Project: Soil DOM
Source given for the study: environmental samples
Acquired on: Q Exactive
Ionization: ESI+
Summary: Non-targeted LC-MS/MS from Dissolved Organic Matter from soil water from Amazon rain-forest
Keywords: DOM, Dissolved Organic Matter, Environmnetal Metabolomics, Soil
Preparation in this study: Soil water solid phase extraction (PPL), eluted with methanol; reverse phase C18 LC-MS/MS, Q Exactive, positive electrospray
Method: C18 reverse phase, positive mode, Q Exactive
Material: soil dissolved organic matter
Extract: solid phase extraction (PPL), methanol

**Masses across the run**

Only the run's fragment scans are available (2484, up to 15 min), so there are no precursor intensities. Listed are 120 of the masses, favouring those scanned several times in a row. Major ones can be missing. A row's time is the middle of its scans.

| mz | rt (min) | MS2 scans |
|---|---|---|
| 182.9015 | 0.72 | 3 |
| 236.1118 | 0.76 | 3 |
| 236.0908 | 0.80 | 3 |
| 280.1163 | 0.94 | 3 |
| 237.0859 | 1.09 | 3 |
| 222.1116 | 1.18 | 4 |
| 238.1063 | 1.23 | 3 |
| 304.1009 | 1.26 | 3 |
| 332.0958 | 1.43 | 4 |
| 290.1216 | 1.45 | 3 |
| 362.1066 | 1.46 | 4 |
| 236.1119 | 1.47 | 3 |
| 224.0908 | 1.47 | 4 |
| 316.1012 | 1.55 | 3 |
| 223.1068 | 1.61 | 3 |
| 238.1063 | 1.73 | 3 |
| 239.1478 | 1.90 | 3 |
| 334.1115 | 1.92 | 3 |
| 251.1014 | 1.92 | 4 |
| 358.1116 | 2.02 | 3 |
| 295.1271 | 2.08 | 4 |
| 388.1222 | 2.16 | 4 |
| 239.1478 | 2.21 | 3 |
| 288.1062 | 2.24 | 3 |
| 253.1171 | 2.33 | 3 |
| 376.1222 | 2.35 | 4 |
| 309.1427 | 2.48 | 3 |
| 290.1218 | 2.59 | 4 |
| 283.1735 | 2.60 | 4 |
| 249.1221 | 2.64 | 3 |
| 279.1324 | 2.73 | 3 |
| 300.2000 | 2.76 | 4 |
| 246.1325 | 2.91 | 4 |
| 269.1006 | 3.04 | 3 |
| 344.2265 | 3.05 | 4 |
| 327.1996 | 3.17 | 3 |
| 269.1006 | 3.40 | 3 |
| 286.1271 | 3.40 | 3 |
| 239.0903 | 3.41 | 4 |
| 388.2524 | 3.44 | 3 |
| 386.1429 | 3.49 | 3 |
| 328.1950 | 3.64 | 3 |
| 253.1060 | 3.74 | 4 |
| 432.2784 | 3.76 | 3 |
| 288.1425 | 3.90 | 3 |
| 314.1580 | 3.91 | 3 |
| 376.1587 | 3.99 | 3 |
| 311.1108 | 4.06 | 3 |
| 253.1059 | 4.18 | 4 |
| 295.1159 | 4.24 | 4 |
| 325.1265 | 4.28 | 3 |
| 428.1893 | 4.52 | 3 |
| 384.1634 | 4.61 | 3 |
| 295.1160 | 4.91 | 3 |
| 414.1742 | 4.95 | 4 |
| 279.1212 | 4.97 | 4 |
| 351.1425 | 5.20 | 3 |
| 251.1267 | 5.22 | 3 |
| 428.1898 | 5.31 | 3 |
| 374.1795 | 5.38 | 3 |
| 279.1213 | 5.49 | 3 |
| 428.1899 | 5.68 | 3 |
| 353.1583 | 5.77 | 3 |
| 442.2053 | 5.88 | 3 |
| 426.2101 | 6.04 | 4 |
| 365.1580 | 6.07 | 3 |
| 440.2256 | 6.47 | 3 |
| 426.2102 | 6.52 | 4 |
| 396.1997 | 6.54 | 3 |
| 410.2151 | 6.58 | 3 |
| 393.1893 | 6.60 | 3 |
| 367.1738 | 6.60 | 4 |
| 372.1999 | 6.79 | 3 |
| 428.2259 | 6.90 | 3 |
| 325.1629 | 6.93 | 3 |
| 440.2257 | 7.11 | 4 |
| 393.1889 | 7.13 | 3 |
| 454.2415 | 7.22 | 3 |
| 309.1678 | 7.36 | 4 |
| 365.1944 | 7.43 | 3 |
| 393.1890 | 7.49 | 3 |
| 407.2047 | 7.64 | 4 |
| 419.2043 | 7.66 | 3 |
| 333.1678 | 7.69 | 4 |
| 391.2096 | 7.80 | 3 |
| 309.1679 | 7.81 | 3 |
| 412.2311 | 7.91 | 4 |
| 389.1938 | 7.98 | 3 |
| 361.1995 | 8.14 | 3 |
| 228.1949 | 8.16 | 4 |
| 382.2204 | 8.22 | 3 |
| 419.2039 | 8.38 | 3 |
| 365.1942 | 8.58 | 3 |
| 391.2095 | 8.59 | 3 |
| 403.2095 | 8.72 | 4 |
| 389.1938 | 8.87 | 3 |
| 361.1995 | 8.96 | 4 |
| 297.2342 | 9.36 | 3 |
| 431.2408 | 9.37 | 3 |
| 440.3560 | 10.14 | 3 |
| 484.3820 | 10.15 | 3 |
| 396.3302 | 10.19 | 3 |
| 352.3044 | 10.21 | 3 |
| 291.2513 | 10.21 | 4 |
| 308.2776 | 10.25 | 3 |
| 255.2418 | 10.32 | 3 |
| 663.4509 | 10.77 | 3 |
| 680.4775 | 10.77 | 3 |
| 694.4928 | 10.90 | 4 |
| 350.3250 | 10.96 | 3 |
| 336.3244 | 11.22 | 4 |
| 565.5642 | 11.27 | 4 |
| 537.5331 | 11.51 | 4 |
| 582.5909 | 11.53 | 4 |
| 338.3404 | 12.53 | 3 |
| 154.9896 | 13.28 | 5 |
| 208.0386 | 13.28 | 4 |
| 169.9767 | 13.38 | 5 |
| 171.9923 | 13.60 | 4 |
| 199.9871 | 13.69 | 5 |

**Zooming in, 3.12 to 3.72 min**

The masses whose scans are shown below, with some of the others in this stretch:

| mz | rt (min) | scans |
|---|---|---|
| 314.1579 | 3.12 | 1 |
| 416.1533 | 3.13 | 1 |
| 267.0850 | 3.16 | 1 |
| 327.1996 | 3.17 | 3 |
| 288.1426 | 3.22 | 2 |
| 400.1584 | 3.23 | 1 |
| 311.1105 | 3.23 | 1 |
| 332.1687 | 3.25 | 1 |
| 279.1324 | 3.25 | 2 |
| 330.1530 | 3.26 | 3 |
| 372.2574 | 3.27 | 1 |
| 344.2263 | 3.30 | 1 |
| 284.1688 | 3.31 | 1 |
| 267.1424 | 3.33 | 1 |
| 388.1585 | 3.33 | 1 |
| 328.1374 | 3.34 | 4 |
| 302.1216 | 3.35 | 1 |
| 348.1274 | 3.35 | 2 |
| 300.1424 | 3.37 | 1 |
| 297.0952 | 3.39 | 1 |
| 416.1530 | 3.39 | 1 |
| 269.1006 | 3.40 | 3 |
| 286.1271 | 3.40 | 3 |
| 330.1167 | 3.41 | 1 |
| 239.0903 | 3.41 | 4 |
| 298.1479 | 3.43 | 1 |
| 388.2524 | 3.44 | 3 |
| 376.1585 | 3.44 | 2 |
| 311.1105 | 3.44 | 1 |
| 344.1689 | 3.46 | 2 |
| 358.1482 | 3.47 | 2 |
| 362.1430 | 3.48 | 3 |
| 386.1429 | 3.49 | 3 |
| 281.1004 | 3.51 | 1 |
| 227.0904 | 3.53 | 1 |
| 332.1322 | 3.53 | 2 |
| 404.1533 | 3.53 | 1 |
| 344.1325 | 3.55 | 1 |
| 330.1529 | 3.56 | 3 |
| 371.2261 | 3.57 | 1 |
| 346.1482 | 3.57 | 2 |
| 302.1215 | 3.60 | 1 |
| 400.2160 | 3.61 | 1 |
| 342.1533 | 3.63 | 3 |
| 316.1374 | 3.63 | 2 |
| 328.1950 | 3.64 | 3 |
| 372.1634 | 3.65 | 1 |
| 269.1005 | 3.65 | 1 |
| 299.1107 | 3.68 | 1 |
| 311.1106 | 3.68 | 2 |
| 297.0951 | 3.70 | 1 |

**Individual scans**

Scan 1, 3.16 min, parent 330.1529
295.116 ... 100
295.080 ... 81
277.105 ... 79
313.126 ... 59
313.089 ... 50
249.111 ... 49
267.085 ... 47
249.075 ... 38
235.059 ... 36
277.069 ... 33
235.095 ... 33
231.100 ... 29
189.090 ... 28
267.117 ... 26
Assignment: C15H24NO7+; most likely C15H20O7 as [M+NH4]+. No structure assigned. Estimated probability 0.98.
Assigned peaks:
189.090 C12H13O2+
231.100 C14H15O3+
235.059 C12H11O5+
235.095 C13H15O4+
249.075 C13H13O5+
249.111 C14H17O4+
267.085 C13H15O6+
277.105 C15H17O5+ loss of 2 H2O + NH3
295.116 C15H19O6+ loss of H2O + NH3
313.126 C15H21O7+ loss of NH3

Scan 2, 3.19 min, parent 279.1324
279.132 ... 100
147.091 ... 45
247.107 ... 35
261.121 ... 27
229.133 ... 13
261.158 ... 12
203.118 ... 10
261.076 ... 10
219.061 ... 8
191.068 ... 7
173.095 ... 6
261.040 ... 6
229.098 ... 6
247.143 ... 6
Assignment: Reads as calcium adduct ion (CaC8H23N4O4+). Estimated probability 0.57.

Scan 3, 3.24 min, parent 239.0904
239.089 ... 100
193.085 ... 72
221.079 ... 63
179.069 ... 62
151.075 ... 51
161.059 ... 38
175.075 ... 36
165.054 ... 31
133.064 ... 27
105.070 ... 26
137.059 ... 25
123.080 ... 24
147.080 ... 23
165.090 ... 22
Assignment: C12H15O5+; most likely C12H14O5 as [M+H]+. No structure assigned. Estimated probability 0.83.
Assigned peaks:
105.070 C8H9+
123.080 C8H11O+
133.064 C9H9O+
137.059 C8H9O2+
147.080 C10H11O+ loss of C2H4O4
151.075 C9H11O2+ loss of C3H4O3
161.059 C10H9O2+ loss of C2H6O3
165.054 C9H9O3+ loss of C3H6O2
165.090 C10H13O2+ loss of C2H2O3
175.075 C11H11O2+ loss of CH2O2 + H2O
179.069 C10H11O3+ loss of C2H4O2
193.085 C11H13O3+ loss of CH2O2
221.079 C12H13O4+ loss of H2O
239.089 C12H15O5+ (precursor)

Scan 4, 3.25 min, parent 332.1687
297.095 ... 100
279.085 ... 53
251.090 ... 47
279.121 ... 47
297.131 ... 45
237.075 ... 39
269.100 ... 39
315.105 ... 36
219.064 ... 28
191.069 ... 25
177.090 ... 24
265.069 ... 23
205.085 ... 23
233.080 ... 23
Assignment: C15H26NO7+; most likely C15H22O7 as [M+NH4]+. No structure assigned. Estimated probability 0.87.
Assigned peaks:
177.090 C11H13O2+
205.085 C12H13O3+
219.064 C12H11O4+
233.080 C13H13O4+
237.075 C12H13O5+
251.090 C13H15O5+
269.100 C13H17O6+
279.121 C15H19O5+ loss of 2 H2O + NH3
297.131 C15H21O6+ loss of H2O + NH3

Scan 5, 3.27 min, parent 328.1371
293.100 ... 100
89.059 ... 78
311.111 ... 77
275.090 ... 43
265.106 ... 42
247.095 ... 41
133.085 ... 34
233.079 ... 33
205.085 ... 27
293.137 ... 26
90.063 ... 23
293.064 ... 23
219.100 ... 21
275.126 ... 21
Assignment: Ion formula C15H22NO7+; adduct and structure open. Estimated probability 1.00.
Assigned peaks:
89.059 C4H9O2+
133.085 C6H13O3+
205.085 C12H13O3+
219.100 C13H15O3+
233.079 C13H13O4+
247.095 C14H15O4+
265.106 C14H17O5+ loss of CH5NO2
275.090 C15H15O5+ loss of 2 H2O + NH3
293.100 C15H17O6+ loss of H2O + NH3
311.111 C15H19O7+ loss of NH3

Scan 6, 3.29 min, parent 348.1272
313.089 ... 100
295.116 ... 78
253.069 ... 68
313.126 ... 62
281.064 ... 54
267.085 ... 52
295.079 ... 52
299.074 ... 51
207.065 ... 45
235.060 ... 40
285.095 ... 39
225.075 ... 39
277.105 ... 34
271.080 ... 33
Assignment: C14H22NO9+; most likely C14H18O9 as [M+NH4]+. No structure assigned. Estimated probability 0.98.
Assigned peaks:
207.065 C11H11O4+
225.075 C11H13O5+
235.060 C12H11O5+
253.069 C12H13O6+
267.085 C13H15O6+
271.080 C12H15O7+ loss of C2H7NO2
281.064 C13H13O7+
285.095 C13H17O7+ loss of CH5NO2
295.079 C14H15O7+ loss of 2 H2O + NH3
299.074 C13H15O8+

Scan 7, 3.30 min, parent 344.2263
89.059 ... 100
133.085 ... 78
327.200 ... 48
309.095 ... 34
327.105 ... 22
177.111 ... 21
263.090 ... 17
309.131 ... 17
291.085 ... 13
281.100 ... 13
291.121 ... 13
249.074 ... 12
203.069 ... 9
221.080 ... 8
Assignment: Likely heptaethylene glycol, OCCOCCOCCOCCOCCOCCOCCO or a close isomer (C14H30O8, [M+NH4]+). Estimated probability 0.88.
Possible structures for C14H30O8 [M+NH4]+ (probability):
heptaethylene glycol, OCCOCCOCCOCCOCCOCCOCCO: 0.14
something else: 0.86
Assigned peaks:
89.059 C4H9O2+
133.085 C6H13O3+
177.111 C8H17O4+
327.200 C14H31O8+ loss of NH3

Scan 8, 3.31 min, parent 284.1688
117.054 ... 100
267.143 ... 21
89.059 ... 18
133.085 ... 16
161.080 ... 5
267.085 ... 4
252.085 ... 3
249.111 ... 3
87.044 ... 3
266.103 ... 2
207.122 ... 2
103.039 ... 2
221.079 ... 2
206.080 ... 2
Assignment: [M+NH4]+ of C11H22O7; best candidate, uncertain: COC(=O)COCCOCCOCCOCCO. Estimated probability 0.69. Class: Carboxylic acids and derivatives.
Possible structures for C11H22O7 [M+NH4]+ (probability):
COC(=O)COCCOCCOCCOCCO: 0.69
something else: 0.31
Assigned peaks:
89.059 C4H9O2+
117.054 C5H9O3+
133.085 C6H13O3+
267.143 C11H23O7+ loss of NH3

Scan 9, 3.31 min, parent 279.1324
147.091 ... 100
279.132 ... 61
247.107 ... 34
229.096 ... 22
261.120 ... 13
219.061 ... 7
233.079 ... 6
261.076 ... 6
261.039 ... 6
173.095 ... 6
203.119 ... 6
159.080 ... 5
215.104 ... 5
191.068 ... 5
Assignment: Likely alpha-ribazole, Cc1cc2ncn(C3OC(CO)C(O)C3O)c2cc1C (C14H18N2O4, [M+H]+). A better scan would help confirm this. Estimated probability 0.74.
Possible structures for C14H18N2O4 [M+H]+ (probability):
alpha-ribazole, Cc1cc2ncn(C3OC(CO)C(O)C3O)c2cc1C: 0.74
something else: 0.26
Assigned peaks:
147.091 C9H11N2+ (*n1cnc2cc(C)c(C)cc21)
159.080 C11H11O+
173.095 C12H13O+
229.096 C13H13N2O2+
247.107 C13H15N2O3+ loss of CH4O
279.132 C14H19N2O4+ (precursor)

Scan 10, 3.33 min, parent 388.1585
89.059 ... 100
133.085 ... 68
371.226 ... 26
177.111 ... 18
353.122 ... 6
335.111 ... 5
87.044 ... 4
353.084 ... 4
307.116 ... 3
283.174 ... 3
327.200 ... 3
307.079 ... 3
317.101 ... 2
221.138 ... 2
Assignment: C17H26NO9+; most likely C17H22O9 as [M+NH4]+. No structure assigned. Estimated probability 0.86.
Assigned peaks:
89.059 C4H9O2+
133.085 C6H13O3+
177.111 C8H17O4+
335.111 C17H19O7+ loss of 2 H2O + NH3
353.122 C17H21O8+ loss of H2O + NH3

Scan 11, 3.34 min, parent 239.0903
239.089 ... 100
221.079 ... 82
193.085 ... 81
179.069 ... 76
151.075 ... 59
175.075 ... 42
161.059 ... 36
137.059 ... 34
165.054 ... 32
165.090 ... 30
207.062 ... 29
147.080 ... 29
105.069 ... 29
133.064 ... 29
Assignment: Losses from the precursor: H2O to 221.079, CH2O2 to 193.085, C2H4O2 to 179.069, CH2O2 + H2O to 175.075. Small ions: 165.090 C10H13O2+, 151.075 C9H11O2+, 137.059 C8H9O2+, 105.069 C8H9+.

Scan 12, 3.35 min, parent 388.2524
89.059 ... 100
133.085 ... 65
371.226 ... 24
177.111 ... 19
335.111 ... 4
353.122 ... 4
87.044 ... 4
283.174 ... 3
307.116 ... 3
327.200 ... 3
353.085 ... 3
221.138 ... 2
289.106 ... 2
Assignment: Likely Octaethylene glycol, OCCOCCOCCOCCOCCOCCOCCOCCO (C16H34O9, [M+NH4]+). Estimated probability 0.89. Class: Organooxygen compounds.
Possible structures for C16H34O9 [M+NH4]+ (probability):
Octaethylene glycol, OCCOCCOCCOCCOCCOCCOCCOCCO: 0.89
something else: 0.11
Assigned peaks:
87.044 C4H7O2+
89.059 C4H9O2+ (*CCOCCO)
133.085 C6H13O3+ (*CCOCCOCCO)
177.111 C8H17O4+ (*CCOCCOCCOCCO)
371.226 C16H35O9+ loss of NH3

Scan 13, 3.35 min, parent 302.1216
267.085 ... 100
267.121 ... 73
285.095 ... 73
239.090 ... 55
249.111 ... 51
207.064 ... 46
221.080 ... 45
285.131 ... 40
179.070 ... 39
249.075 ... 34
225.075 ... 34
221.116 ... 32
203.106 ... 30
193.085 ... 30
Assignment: Best ion formula, uncertain: C13H20NO7+. Estimated probability 0.67.
Assigned peaks:
179.070 C10H11O3+
193.085 C11H13O3+
207.064 C11H11O4+
221.080 C12H13O4+
225.075 C11H13O5+ loss of C2H7NO2
239.090 C12H15O5+ loss of CH5NO2
249.075 C13H13O5+ loss of 2 H2O + NH3
267.085 C13H15O6+ loss of H2O + NH3
285.095 C13H17O7+ loss of NH3

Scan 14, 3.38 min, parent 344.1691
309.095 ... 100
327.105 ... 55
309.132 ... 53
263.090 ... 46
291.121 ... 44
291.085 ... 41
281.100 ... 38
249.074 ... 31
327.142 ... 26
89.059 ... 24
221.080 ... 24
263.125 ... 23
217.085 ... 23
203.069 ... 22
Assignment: C16H26NO7+; most likely C16H22O7 as [M+NH4]+. No structure assigned. Estimated probability 0.97.
Assigned peaks:
89.059 C4H9O2+
217.085 C13H13O3+
249.074 C13H13O5+
263.090 C14H15O5+
281.100 C14H17O6+
291.121 C16H19O5+ loss of 2 H2O + NH3
309.132 C16H21O6+ loss of H2O + NH3
327.142 C16H23O7+ loss of NH3

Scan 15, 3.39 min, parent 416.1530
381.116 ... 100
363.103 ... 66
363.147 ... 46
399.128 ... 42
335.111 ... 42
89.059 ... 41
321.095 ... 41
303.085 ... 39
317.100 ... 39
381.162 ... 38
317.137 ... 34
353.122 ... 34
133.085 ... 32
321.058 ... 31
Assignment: C18H26NO10+; most likely C18H22O10 as [M+NH4]+. No structure assigned. A better scan would help confirm this. Estimated probability 0.91.
Assigned peaks:
89.059 C4H9O2+
133.085 C6H13O3+
303.085 C16H15O6+
317.100 C17H17O6+
321.058 C15H13O8+
321.095 C16H17O7+
335.111 C17H19O7+
353.122 C17H21O8+ loss of CH5NO2
381.116 C18H21O9+ loss of H2O + NH3

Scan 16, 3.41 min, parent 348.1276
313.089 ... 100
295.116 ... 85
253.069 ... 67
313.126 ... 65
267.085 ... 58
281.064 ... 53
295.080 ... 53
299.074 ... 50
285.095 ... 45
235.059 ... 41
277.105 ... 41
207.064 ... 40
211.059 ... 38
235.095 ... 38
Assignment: C14H22NO9+; most likely C14H18O9 as [M+NH4]+. No structure assigned. Estimated probability 0.98.
Assigned peaks:
207.064 C11H11O4+
211.059 C10H11O5+
235.059 C12H11O5+
235.095 C13H15O4+
253.069 C12H13O6+
267.085 C13H15O6+
281.064 C13H13O7+
285.095 C13H17O7+ loss of CH5NO2
295.080 C14H15O7+ loss of 2 H2O + NH3
299.074 C13H15O8+

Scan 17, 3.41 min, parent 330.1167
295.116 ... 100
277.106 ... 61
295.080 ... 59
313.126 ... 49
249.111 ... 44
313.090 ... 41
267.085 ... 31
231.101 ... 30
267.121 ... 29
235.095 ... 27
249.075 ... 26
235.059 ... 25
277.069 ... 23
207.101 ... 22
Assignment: C14H20NO8+; most likely C14H16O8 as [M+NH4]+. No structure assigned. Estimated probability 0.93.
Assigned peaks:
207.101 C12H15O3+
235.059 C12H11O5+
235.095 C13H15O4+ loss of CH5NO4
249.075 C13H13O5+
267.085 C13H15O6+ loss of CH5NO2
277.069 C14H13O6+ loss of 2 H2O + NH3
295.080 C14H15O7+ loss of H2O + NH3
313.090 C14H17O8+ loss of NH3

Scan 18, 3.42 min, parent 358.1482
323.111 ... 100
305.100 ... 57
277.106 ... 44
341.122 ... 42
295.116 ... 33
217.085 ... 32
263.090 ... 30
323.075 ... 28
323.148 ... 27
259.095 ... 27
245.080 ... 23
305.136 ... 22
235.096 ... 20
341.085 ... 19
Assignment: Likely metal adduct ion. Estimated probability 0.61.

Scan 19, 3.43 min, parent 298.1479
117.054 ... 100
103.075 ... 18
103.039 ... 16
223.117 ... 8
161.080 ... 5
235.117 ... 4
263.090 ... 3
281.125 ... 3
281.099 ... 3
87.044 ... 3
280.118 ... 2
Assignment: [M+NH4]+ of C11H20O8; best candidate, uncertain: COC(=O)COCCOCCOCCOCC(=O)O. Estimated probability 0.57. Class: Carboxylic acids and derivatives.
Possible structures for C11H20O8 [M+NH4]+ (probability):
COC(=O)COCCOCCOCCOCC(=O)O: 0.57
something else: 0.43
Assigned peaks:
103.039 C4H7O3+
103.075 C5H11O2+
117.054 C5H9O3+
161.080 C7H13O4+
223.117 C9H19O6+ loss of C2H5NO2

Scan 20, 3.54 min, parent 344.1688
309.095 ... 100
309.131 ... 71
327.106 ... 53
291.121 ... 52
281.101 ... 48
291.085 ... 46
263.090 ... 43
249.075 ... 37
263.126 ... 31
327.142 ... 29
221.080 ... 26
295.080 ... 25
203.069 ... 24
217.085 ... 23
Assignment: C16H26NO7+; most likely C16H22O7 as [M+NH4]+. No structure assigned. Estimated probability 0.98.
Assigned peaks:
217.085 C13H13O3+
249.075 C13H13O5+
263.090 C14H15O5+
263.126 C15H19O4+
281.101 C14H17O6+
291.121 C16H19O5+ loss of 2 H2O + NH3
309.131 C16H21O6+ loss of H2O + NH3
327.142 C16H23O7+ loss of NH3

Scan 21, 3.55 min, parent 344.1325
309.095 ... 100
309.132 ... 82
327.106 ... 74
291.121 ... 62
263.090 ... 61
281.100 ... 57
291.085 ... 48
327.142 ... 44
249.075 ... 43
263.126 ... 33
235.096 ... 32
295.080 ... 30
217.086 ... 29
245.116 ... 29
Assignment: Likely metal adduct ion. Estimated probability 0.56.

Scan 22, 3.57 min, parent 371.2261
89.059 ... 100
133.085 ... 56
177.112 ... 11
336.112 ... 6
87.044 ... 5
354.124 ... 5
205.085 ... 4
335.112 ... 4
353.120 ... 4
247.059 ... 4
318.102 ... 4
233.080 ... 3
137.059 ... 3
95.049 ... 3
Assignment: [M+H]+ of C16H34O9; best candidate, uncertain: Octaethylene glycol, OCCOCCOCCOCCOCCOCCOCCOCCO. Estimated probability 0.63.
Possible structures for C16H34O9 [M+H]+ (probability):
Octaethylene glycol, OCCOCCOCCOCCOCCOCCOCCOCCO: 0.63
something else: 0.37
Assigned peaks:
87.044 C4H7O2+
89.059 C4H9O2+
133.085 C6H13O3+
177.112 C8H17O4+

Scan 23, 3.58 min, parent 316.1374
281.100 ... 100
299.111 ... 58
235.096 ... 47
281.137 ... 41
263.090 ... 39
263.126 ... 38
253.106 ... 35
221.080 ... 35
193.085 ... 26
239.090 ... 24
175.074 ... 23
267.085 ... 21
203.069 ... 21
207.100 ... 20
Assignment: C14H22NO7+; most likely C14H18O7 as [M+NH4]+. No structure assigned. Estimated probability 0.97.
Assigned peaks:
175.074 C11H11O2+
193.085 C11H13O3+
203.069 C12H11O3+
207.100 C12H15O3+
221.080 C12H13O4+
235.096 C13H15O4+
239.090 C12H15O5+ loss of C2H7NO2
253.106 C13H17O5+ loss of CH5NO2
263.090 C14H15O5+ loss of 2 H2O + NH3
267.085 C13H15O6+
281.100 C14H17O6+ loss of H2O + NH3
299.111 C14H19O7+ loss of NH3

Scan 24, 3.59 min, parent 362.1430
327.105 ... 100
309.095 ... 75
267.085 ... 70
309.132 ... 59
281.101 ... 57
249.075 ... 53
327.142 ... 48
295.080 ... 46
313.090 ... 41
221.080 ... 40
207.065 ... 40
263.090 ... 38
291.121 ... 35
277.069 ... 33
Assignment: C15H24NO9+; most likely C15H20O9 as [M+NH4]+. No structure assigned. Estimated probability 0.97.
Assigned peaks:
221.080 C12H13O4+
249.075 C13H13O5+
263.090 C14H15O5+
267.085 C13H15O6+
277.069 C14H13O6+
281.101 C14H17O6+
295.080 C14H15O7+
309.095 C15H17O7+ loss of 2 H2O + NH3
313.090 C14H17O8+
327.105 C15H19O8+ loss of H2O + NH3

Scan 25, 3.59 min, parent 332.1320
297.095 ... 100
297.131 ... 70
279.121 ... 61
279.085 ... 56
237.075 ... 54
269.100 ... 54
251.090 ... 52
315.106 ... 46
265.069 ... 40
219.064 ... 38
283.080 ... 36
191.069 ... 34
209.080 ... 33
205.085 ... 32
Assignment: C14H22NO8+; most likely C14H18O8 as [M+NH4]+. No structure assigned. Estimated probability 0.92.
Assigned peaks:
191.069 C11H11O3+
205.085 C12H13O3+
209.080 C11H13O4+
219.064 C12H11O4+
237.075 C12H13O5+
251.090 C13H15O5+
265.069 C13H13O6+
269.100 C13H17O6+ loss of CH5NO2
279.085 C14H15O6+ loss of 2 H2O + NH3
283.080 C13H15O7+
297.095 C14H17O7+ loss of H2O + NH3
315.106 C14H19O8+ loss of NH3

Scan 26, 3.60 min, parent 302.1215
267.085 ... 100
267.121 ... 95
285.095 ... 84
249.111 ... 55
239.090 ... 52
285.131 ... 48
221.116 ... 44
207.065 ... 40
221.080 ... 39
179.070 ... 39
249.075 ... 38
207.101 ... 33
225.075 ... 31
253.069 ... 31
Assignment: Best ion formula, uncertain: C13H20NO7+. Estimated probability 0.67.
Assigned peaks:
179.070 C10H11O3+
207.065 C11H11O4+
207.101 C12H15O3+ loss of CH5NO4
221.080 C12H13O4+
225.075 C11H13O5+ loss of C2H7NO2
239.090 C12H15O5+ loss of CH5NO2
249.075 C13H13O5+ loss of 2 H2O + NH3
253.069 C12H13O6+
267.085 C13H15O6+ loss of H2O + NH3
285.095 C13H17O7+ loss of NH3

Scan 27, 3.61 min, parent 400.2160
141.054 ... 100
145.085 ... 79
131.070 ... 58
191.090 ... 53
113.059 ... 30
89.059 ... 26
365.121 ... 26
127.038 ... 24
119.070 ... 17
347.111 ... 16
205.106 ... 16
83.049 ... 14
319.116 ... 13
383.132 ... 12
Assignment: Best ion formula, uncertain: C16H34NO10+. Estimated probability 0.57.
Possible structures for C16H30O10 [M+NH4]+ (probability):
beta-Glcp3,6Me2-(1->4)-Rhap2,3-Me2, COCC1OC(OC2C(C)OC(O)C(OC)C2OC)C(O)C(OC)C1O: 0.18
COCC1OC(OC2C(CO)OC(O)C(OC)C2OC)C(OC)C1OC: 0.06
COCC1OC(OC)C(OC)C(O)C1OC1OC(C)C(OC)C(O)C1O: 0.03
something else: 0.73
Assigned peaks:
83.049 C5H7O+
89.059 C4H9O2+
113.059 C6H9O2+
119.070 C5H11O3+
127.038 C6H7O3+
131.070 C6H11O3+
141.054 C7H9O3+
145.085 C7H13O3+
191.090 C8H15O5+
205.106 C9H17O5+

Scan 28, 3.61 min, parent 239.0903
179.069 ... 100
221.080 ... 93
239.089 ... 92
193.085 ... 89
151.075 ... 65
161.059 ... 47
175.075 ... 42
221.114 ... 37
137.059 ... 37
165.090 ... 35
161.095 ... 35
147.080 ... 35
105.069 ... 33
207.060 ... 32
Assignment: Ion formula C12H15O5+; adduct and structure open. Estimated probability 0.98.
Assigned peaks:
105.069 C8H9+
137.059 C8H9O2+
147.080 C10H11O+ loss of C2H4O4
151.075 C9H11O2+ loss of C3H4O3
161.059 C10H9O2+ loss of C2H6O3
161.095 C11H13O+ loss of CH2O4
165.090 C10H13O2+ loss of C2H2O3
175.075 C11H11O2+ loss of CH2O2 + H2O
179.069 C10H11O3+ loss of C2H4O2
193.085 C11H13O3+ loss of CH2O2
221.080 C12H13O4+ loss of H2O
239.089 C12H15O5+ (precursor)

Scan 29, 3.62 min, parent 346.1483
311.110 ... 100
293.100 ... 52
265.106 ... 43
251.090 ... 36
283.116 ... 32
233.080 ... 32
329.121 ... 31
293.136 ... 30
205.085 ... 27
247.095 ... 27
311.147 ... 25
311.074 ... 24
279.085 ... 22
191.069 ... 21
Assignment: C15H24NO8+; most likely C15H20O8 as [M+NH4]+. No structure assigned. Estimated probability 0.95.
Assigned peaks:
205.085 C12H13O3+
233.080 C13H13O4+
247.095 C14H15O4+
251.090 C13H15O5+
265.106 C14H17O5+
279.085 C14H15O6+
283.116 C14H19O6+ loss of CH5NO2
293.100 C15H17O6+ loss of 2 H2O + NH3
311.110 C15H19O7+ loss of H2O + NH3
329.121 C15H21O8+ loss of NH3

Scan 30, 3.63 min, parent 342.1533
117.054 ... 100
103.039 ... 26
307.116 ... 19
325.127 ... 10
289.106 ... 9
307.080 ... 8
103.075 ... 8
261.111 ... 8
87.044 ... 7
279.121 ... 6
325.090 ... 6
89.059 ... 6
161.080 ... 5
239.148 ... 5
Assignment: Ion formula C16H24NO7+; adduct and structure open. Estimated probability 1.00.
Assigned peaks:
87.044 C4H7O2+
89.059 C4H9O2+
103.039 C4H7O3+
103.075 C5H11O2+
117.054 C5H9O3+
161.080 C7H13O4+
261.111 C15H17O4+
279.121 C15H19O5+ loss of CH5NO2
289.106 C16H17O5+ loss of 2 H2O + NH3
307.116 C16H19O6+ loss of H2O + NH3
325.127 C16H21O7+ loss of NH3

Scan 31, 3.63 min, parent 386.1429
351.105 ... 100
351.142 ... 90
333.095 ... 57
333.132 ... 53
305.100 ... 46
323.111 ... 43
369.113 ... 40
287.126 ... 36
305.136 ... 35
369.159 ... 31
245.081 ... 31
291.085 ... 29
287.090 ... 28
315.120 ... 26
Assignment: C17H24NO9+; most likely C17H20O9 as [M+NH4]+. No structure assigned. Estimated probability 0.98.
Assigned peaks:
245.081 C14H13O4+
287.090 C16H15O5+
291.085 C15H15O6+
305.100 C16H17O6+
323.111 C16H19O7+ loss of CH5NO2
333.095 C17H17O7+ loss of 2 H2O + NH3
351.105 C17H19O8+ loss of H2O + NH3

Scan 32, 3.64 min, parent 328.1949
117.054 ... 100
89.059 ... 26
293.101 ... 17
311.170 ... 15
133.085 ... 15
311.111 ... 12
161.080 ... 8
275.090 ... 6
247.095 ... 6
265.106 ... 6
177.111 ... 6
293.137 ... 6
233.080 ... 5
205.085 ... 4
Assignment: [M+NH4]+ of C13H26O8; a weak lead is COC(=O)COCCOCCOCCOCCOCCO or something close to it. Estimated probability 0.52.
Possible structures for C13H26O8 [M+NH4]+ (probability):
COC(=O)COCCOCCOCCOCCOCCO: 0.24
something else: 0.76
Assigned peaks:
89.059 C4H9O2+
117.054 C5H9O3+
133.085 C6H13O3+
161.080 C7H13O4+
177.111 C8H17O4+
311.170 C13H27O8+ loss of NH3

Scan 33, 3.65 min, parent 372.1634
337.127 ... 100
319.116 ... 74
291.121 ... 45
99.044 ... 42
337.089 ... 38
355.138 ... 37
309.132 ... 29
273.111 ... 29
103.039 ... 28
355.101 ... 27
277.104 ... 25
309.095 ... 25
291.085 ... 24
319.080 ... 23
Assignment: Reads as calcium adduct ion (CaC17H31NO3Cl+). Estimated probability 0.57.

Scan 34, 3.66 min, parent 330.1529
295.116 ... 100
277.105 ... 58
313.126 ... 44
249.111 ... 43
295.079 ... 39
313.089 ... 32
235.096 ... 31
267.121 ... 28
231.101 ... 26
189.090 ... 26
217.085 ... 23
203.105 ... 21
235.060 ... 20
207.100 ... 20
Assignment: C15H24NO7+; most likely C15H20O7 as [M+NH4]+. No structure assigned. Estimated probability 0.99.
Assigned peaks:
189.090 C12H13O2+
203.105 C13H15O2+
207.100 C12H15O3+
217.085 C13H13O3+
231.101 C14H15O3+
235.060 C12H11O5+
235.096 C13H15O4+
249.111 C14H17O4+
267.121 C14H19O5+ loss of CH5NO2
277.105 C15H17O5+ loss of 2 H2O + NH3
295.116 C15H19O6+ loss of H2O + NH3
313.126 C15H21O7+ loss of NH3

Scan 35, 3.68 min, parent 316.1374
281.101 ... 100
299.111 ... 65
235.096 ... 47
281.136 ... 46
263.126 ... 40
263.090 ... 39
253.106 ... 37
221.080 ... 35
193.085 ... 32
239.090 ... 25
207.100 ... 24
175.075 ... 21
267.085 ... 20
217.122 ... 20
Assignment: C14H22NO7+; most likely C14H18O7 as [M+NH4]+. No structure assigned. Estimated probability 0.98.
Assigned peaks:
175.075 C11H11O2+
193.085 C11H13O3+
207.100 C12H15O3+
221.080 C12H13O4+
235.096 C13H15O4+
239.090 C12H15O5+ loss of C2H7NO2
253.106 C13H17O5+ loss of CH5NO2
263.090 C14H15O5+ loss of 2 H2O + NH3
267.085 C13H15O6+
281.101 C14H17O6+ loss of H2O + NH3
299.111 C14H19O7+ loss of NH3

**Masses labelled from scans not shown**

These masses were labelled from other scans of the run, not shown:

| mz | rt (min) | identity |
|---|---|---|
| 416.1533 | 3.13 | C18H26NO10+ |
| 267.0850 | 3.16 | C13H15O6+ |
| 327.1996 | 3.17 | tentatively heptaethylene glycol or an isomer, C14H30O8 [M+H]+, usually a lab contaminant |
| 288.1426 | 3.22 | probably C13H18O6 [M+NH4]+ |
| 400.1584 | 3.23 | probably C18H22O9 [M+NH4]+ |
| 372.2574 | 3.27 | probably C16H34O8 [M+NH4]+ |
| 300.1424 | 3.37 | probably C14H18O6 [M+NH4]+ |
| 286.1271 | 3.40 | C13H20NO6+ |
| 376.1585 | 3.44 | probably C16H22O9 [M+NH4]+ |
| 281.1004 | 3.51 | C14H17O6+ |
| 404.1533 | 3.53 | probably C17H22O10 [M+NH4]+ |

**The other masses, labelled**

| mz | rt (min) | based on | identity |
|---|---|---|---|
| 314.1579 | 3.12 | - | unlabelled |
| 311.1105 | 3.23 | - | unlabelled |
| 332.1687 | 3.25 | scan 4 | probably C15H22O7 [M+NH4]+ |
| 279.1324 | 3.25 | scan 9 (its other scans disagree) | likely alpha-ribazole, C14H18N2O4 [M+H]+ |
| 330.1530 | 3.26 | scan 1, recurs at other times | probably C15H20O7 [M+NH4]+ (perhaps background, or a peak's tail) |
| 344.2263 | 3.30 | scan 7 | likely heptaethylene glycol or an isomer, C14H30O8 [M+NH4]+, usually a lab contaminant |
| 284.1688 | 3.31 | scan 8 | tentatively COC(=O)COCCOCCOCCOCCO, C11H22O7 [M+NH4]+, usually a lab contaminant |
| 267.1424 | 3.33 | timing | probably [M+H]+ of the molecule that gives 284.1688 (tentatively COC(=O)COCCOCCOCCOCCO), usually a lab contaminant |
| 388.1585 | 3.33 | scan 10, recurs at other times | probably C17H22O9 [M+NH4]+ (perhaps background, or a peak's tail) |
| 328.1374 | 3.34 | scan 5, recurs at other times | C15H22NO7+ (perhaps background, or a peak's tail) |
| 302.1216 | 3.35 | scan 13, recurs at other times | tentatively C13H20NO7+ (perhaps background, or a peak's tail) |
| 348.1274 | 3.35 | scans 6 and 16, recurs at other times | probably C14H18O9 [M+NH4]+ (perhaps background, or a peak's tail) |
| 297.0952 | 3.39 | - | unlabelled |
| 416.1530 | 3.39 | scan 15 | probably C18H22O10 [M+NH4]+ |
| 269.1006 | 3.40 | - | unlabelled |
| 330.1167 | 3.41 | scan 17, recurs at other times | probably C14H16O8 [M+NH4]+ (perhaps background, or a peak's tail) |
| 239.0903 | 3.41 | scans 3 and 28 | probably C12H14O5 [M+H]+ |
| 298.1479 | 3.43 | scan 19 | tentatively COC(=O)COCCOCCOCCOCC(=O)O, C11H20O8 [M+NH4]+, usually a lab contaminant |
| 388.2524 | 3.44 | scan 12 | likely Octaethylene glycol, C16H34O9 [M+NH4]+, usually a lab contaminant |
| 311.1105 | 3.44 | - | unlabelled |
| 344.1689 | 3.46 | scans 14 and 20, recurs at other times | probably C16H22O7 [M+NH4]+ (perhaps background, or a peak's tail) |
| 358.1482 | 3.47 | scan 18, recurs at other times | probably a metal adduct ion (perhaps background, or a peak's tail) |
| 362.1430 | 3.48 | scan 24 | probably C15H20O9 [M+NH4]+ |
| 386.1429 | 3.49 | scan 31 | probably C17H20O9 [M+NH4]+ |
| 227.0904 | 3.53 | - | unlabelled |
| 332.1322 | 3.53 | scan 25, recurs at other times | probably C14H18O8 [M+NH4]+ (perhaps background, or a peak's tail) |
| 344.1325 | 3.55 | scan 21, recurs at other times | probably a metal adduct ion (perhaps background, or a peak's tail) |
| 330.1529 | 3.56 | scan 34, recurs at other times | probably C15H20O7 [M+NH4]+ (perhaps background, or a peak's tail) |
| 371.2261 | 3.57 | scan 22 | tentatively Octaethylene glycol, C16H34O9 [M+H]+, usually a lab contaminant |
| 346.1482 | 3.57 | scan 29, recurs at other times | probably C15H20O8 [M+NH4]+ (perhaps background, or a peak's tail) |
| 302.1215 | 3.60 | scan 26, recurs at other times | tentatively C13H20NO7+ (perhaps background, or a peak's tail) |
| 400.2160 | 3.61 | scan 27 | tentatively C16H34NO10+ |
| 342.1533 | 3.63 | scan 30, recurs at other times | C16H24NO7+ (perhaps background, or a peak's tail) |
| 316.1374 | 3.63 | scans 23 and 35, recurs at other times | probably C14H18O7 [M+NH4]+ (perhaps background, or a peak's tail) |
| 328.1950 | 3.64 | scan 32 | tentatively COC(=O)COCCOCCOCCOCCOCCO or an isomer, C13H26O8 [M+NH4]+, usually a lab contaminant |
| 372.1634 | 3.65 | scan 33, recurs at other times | probably a calcium adduct ion (perhaps background, or a peak's tail) |
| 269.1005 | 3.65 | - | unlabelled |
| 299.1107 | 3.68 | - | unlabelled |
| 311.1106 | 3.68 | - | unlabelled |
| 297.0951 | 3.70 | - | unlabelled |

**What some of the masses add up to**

- At 3.31 min, 2 masses probably come from one molecule, tentatively COC(=O)COCCOCCOCCOCCO (C11H22O7), usually a lab contaminant: 284.1688 [M+NH4]+ and 267.1424 [M+H]+.